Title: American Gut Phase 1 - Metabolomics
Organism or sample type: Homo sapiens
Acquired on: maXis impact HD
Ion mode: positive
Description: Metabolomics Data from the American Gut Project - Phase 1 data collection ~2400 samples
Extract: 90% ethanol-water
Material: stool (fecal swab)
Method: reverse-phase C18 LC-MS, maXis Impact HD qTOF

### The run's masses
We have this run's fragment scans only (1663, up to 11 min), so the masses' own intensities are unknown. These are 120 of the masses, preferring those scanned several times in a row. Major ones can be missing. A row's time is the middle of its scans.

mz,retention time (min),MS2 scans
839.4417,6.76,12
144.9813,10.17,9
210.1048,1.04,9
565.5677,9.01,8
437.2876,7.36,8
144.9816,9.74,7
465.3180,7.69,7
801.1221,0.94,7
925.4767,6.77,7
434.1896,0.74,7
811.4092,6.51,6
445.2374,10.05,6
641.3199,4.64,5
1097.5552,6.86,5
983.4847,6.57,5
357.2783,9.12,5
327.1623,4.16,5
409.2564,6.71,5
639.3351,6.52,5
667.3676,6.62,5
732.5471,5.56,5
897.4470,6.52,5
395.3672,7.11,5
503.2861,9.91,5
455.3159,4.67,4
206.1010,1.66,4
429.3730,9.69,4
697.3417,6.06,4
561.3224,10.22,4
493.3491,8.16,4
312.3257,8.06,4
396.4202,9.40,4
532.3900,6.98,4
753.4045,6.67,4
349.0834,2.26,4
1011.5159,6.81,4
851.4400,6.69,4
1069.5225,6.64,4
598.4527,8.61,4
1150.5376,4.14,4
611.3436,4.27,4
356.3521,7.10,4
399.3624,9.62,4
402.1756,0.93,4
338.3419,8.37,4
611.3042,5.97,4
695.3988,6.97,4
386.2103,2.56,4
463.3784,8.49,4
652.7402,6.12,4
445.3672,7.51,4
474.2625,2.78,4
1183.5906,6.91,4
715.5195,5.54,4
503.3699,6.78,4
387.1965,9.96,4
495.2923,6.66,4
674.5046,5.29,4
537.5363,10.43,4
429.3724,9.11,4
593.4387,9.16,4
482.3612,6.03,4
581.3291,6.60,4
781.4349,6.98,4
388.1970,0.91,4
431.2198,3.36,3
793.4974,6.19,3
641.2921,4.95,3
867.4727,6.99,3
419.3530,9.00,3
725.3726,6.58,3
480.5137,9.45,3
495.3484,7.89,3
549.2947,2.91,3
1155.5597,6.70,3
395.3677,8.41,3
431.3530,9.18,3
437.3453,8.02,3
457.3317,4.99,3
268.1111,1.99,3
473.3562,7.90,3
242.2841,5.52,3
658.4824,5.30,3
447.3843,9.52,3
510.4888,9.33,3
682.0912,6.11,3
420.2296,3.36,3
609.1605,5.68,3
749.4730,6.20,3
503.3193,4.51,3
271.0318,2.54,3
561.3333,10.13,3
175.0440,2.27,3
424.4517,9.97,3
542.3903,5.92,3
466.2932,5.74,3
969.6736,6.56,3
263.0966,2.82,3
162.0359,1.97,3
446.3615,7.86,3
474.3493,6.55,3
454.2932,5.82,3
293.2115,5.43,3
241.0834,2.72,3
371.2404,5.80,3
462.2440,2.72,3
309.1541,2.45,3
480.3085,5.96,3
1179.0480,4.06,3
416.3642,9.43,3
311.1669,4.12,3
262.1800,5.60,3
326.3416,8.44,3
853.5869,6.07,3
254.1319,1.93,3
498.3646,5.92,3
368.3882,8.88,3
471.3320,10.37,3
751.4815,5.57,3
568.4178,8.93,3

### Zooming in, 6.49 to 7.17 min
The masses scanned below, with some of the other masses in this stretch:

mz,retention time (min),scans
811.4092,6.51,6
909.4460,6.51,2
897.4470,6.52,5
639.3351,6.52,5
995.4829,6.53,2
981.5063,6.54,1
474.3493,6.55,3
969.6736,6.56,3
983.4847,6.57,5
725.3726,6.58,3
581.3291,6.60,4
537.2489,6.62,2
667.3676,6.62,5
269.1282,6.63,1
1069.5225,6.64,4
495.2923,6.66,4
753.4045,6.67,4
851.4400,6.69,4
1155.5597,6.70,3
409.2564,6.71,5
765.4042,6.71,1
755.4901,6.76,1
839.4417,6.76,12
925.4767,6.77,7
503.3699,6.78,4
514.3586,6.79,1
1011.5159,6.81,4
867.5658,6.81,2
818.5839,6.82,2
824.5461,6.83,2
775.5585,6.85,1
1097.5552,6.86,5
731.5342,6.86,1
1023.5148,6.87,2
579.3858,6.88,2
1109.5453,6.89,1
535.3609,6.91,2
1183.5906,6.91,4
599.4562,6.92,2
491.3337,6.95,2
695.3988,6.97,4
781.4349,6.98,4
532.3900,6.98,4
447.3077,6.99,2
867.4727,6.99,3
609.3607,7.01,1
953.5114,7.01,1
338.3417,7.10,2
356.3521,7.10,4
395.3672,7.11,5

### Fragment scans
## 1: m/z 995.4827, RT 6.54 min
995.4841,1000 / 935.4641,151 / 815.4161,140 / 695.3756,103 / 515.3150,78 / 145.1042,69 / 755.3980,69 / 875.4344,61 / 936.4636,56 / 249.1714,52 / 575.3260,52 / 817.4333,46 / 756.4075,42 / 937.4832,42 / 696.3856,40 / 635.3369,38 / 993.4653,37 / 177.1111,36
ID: Composition C48H76NaO20+; not identified further. Estimated probability 0.91.

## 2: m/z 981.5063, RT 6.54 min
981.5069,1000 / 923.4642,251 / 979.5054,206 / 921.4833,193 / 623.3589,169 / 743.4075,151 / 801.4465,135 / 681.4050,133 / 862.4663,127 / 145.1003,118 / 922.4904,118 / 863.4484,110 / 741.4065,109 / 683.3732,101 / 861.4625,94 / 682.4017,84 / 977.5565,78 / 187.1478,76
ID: Ion formula probably C48H78NaO19+. A better scan would help confirm this. Estimated probability 0.83.

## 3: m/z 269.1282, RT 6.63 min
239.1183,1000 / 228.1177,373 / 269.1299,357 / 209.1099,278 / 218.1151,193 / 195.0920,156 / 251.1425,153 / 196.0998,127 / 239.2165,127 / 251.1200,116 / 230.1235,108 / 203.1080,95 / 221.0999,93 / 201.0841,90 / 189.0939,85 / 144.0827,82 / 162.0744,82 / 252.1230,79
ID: Ion formula probably C16H17N2O2+.

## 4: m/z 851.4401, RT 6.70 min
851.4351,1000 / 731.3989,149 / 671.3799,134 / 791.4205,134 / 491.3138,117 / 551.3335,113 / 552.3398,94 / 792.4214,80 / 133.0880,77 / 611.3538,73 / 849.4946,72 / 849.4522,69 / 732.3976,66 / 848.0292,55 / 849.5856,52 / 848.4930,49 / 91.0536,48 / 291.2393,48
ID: Composition C42H68NaO16+; not identified further. Estimated probability 0.90.

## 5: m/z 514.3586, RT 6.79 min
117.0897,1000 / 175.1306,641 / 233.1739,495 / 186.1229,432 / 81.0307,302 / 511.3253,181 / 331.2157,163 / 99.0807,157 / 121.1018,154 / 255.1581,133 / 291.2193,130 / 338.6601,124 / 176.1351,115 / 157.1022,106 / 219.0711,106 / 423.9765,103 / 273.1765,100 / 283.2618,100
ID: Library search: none. No formula scored well. Small ions: 121.1018 C9H13+, 99.0807 C6H11O+.

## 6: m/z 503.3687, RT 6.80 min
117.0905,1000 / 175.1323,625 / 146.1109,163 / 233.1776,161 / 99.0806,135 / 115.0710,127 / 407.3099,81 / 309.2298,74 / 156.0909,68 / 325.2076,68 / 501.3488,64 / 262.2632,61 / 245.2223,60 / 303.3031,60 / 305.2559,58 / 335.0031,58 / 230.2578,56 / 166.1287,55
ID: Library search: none. Tentative formulas, best first: C26H51N2O7+, score 0.10. Small ions: 99.0806 C6H11O+.

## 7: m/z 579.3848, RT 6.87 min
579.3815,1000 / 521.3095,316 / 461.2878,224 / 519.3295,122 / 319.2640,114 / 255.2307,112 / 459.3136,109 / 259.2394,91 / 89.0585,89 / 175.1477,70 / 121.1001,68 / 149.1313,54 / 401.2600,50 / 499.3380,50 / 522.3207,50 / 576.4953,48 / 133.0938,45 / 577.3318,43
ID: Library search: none. No formula scored well. Small ions: 121.1001 C9H13+, 89.0585 C4H9O2+. Commonly read as 89.0585 (polyethylene glycol unit), though other structures fit.

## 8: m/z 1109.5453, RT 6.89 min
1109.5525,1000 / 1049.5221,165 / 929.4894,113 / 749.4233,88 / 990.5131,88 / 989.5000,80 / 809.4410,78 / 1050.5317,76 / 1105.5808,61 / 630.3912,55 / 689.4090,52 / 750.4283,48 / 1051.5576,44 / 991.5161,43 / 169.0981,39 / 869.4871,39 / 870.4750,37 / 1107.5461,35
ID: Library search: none. No formula scored well. Mass differences fit C2H4O2 to 1049.5221.

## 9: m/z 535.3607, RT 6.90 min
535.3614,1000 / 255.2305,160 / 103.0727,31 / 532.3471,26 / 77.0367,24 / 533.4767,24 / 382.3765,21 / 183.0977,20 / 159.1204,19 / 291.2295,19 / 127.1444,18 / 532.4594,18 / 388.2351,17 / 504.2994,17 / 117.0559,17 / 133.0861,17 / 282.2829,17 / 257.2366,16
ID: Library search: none. No formula scored well.

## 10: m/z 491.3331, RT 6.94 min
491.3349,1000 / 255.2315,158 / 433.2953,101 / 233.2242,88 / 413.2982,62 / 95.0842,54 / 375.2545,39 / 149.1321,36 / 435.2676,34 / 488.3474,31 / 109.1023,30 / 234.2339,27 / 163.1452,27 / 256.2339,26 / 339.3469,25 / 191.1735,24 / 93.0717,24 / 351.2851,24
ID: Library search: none. No formula scored well. Mass differences fit C4H8 to 435.2676. Small ions: 149.1321 C11H17+.

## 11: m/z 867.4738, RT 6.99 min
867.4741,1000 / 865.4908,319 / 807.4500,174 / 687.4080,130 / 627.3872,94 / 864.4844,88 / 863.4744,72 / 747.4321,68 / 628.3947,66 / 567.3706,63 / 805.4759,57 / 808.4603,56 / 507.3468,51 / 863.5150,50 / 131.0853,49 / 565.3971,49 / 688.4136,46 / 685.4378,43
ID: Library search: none. No formula scored well. Mass differences fit C2H4O2 to 807.4500, C6H12O6 to 687.4080. Small ions: 131.0853 C10H11+.

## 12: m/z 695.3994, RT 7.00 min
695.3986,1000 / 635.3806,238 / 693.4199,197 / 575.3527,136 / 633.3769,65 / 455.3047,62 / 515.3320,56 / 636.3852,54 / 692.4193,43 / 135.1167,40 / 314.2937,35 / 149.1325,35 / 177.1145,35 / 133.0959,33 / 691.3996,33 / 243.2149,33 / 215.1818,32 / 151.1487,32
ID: Ion formula probably C35H60NaO12+. A better scan would help confirm this.

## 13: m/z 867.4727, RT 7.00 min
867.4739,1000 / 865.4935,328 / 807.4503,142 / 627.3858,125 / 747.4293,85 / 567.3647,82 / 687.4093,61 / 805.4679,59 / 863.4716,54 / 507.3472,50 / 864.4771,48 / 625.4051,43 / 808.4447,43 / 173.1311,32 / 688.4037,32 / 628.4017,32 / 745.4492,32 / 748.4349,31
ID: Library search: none. No formula scored well. Mass differences fit C2H4O2 to 807.4503, C6H12O6 to 687.4093.

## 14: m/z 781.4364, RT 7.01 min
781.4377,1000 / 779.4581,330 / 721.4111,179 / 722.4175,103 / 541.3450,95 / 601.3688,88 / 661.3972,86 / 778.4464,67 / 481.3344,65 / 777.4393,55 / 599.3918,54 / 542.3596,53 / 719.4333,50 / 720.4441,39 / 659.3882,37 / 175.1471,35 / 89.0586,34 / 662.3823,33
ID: Ion formula probably C41H65O14+. A better scan would help confirm this. Estimated probability 0.78.

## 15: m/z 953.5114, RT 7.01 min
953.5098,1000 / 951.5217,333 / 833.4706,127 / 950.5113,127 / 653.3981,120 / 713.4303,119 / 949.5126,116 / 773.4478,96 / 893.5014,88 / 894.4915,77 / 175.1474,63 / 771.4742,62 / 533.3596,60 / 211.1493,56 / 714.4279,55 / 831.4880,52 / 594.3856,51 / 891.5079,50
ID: Ion formula probably C47H78NaO18+. A better scan would help confirm this. Estimated probability 0.77.

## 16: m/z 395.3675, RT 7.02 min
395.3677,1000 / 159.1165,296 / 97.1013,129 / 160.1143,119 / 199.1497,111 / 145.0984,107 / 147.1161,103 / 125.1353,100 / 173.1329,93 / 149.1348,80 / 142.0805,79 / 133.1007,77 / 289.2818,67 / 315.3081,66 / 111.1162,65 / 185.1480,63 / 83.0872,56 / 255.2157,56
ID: Assigned ions: 173.1329 C13H17+, 159.1165 C12H15+, 147.1161 C11H15+, 97.1013 C7H13+. Ion formula probably C29H47+.

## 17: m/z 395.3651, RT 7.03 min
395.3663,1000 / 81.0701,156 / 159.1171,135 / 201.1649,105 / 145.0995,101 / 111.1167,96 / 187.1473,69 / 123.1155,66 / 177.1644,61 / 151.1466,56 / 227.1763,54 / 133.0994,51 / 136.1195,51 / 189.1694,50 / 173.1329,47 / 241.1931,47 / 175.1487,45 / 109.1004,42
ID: Ion formula probably C29H47+. A better scan would help confirm this.

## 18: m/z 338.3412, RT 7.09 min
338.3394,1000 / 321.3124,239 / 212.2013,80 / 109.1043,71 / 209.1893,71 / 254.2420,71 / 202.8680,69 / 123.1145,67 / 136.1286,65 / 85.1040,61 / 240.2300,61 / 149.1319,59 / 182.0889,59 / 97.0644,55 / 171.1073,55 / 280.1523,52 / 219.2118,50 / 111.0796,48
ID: Ion formula probably C22H44NO+.

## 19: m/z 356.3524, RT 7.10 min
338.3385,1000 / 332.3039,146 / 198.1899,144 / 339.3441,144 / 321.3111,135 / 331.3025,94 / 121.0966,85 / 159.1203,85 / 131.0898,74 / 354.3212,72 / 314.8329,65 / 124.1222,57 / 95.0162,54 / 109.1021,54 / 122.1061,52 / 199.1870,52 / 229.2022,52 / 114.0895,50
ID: Ion formula probably C22H46NO2+.

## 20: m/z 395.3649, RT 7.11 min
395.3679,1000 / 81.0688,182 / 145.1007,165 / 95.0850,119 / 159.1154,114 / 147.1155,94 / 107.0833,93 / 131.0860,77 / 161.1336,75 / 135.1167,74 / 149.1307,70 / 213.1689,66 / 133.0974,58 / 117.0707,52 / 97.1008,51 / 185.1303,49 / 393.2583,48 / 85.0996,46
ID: Ion formula probably C29H47+. A better scan would help confirm this.

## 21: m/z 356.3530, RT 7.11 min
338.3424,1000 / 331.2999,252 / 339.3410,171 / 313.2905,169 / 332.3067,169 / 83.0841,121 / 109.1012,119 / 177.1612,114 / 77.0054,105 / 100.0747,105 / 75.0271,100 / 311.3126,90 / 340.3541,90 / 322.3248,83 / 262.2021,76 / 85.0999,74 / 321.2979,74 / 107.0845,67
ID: Fragment formulas: 338.3424 C22H44NO+, 109.1012 C8H13+, 107.0845 C8H11+, 100.0747 C5H10NO+. Composition C22H46NO2+; not identified further. Estimated probability 0.96.

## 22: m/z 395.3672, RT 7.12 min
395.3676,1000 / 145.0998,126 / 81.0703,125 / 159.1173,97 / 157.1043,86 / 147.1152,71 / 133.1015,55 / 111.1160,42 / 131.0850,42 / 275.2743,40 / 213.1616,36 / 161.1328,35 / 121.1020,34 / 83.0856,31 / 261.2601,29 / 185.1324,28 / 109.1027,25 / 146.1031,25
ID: Ion formula probably C29H47+. A better scan would help confirm this.

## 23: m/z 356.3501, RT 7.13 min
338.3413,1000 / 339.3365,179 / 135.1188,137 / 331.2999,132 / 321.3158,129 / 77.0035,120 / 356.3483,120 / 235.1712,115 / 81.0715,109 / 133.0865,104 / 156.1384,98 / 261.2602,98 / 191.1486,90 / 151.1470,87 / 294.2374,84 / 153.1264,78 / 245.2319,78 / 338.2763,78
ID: Ion formula probably C22H46NO2+. Estimated probability 0.58.

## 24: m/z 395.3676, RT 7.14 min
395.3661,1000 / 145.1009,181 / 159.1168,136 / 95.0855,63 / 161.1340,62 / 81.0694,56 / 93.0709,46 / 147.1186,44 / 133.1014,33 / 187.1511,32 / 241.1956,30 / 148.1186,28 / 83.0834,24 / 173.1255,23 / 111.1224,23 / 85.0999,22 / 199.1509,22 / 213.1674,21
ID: Fragment formulas: 241.1956 C18H25+, 159.1168 C12H15+, 145.1009 C11H13+, 95.0855 C7H11+, 81.0694 C6H9+. Composition C29H47+; not identified further. Estimated probability 0.92. Class: Steroids and steroid derivatives.

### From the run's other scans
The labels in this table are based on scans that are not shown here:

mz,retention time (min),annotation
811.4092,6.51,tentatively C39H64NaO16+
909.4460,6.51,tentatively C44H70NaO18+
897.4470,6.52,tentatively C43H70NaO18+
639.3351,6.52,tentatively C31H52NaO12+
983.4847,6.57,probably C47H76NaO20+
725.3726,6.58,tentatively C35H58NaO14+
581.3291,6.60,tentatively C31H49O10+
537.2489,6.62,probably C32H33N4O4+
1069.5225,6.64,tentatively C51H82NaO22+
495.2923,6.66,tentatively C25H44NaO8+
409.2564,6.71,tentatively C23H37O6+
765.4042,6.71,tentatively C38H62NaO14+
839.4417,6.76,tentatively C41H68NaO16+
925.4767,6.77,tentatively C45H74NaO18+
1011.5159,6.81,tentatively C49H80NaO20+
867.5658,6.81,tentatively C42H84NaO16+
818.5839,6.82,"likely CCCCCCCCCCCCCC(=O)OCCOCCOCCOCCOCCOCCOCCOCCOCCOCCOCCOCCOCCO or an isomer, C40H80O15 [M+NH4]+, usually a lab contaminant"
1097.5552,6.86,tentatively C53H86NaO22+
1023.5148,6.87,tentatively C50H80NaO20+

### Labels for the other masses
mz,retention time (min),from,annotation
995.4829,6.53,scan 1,C48H76NaO20+
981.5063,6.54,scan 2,tentatively C48H78NaO19+
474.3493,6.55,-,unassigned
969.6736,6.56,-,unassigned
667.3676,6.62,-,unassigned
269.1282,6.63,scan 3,tentatively C16H17N2O2+
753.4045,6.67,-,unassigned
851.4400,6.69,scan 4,C42H68NaO16+
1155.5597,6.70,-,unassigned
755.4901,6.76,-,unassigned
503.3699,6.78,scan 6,unassigned
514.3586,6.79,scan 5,unassigned
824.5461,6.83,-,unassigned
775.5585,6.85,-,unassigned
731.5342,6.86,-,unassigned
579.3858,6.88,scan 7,unassigned
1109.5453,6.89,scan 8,unassigned
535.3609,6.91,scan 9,unassigned
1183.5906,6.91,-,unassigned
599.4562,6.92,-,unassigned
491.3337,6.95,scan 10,unassigned
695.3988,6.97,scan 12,tentatively C35H60NaO12+
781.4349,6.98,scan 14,tentatively C41H65O14+
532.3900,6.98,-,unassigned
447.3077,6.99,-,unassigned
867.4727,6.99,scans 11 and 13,unassigned
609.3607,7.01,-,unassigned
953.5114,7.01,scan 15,tentatively C47H78NaO18+
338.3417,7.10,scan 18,tentatively C22H44NO+
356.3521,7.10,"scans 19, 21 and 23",tentatively C22H46NO2+
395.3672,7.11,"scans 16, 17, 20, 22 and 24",tentatively C29H47+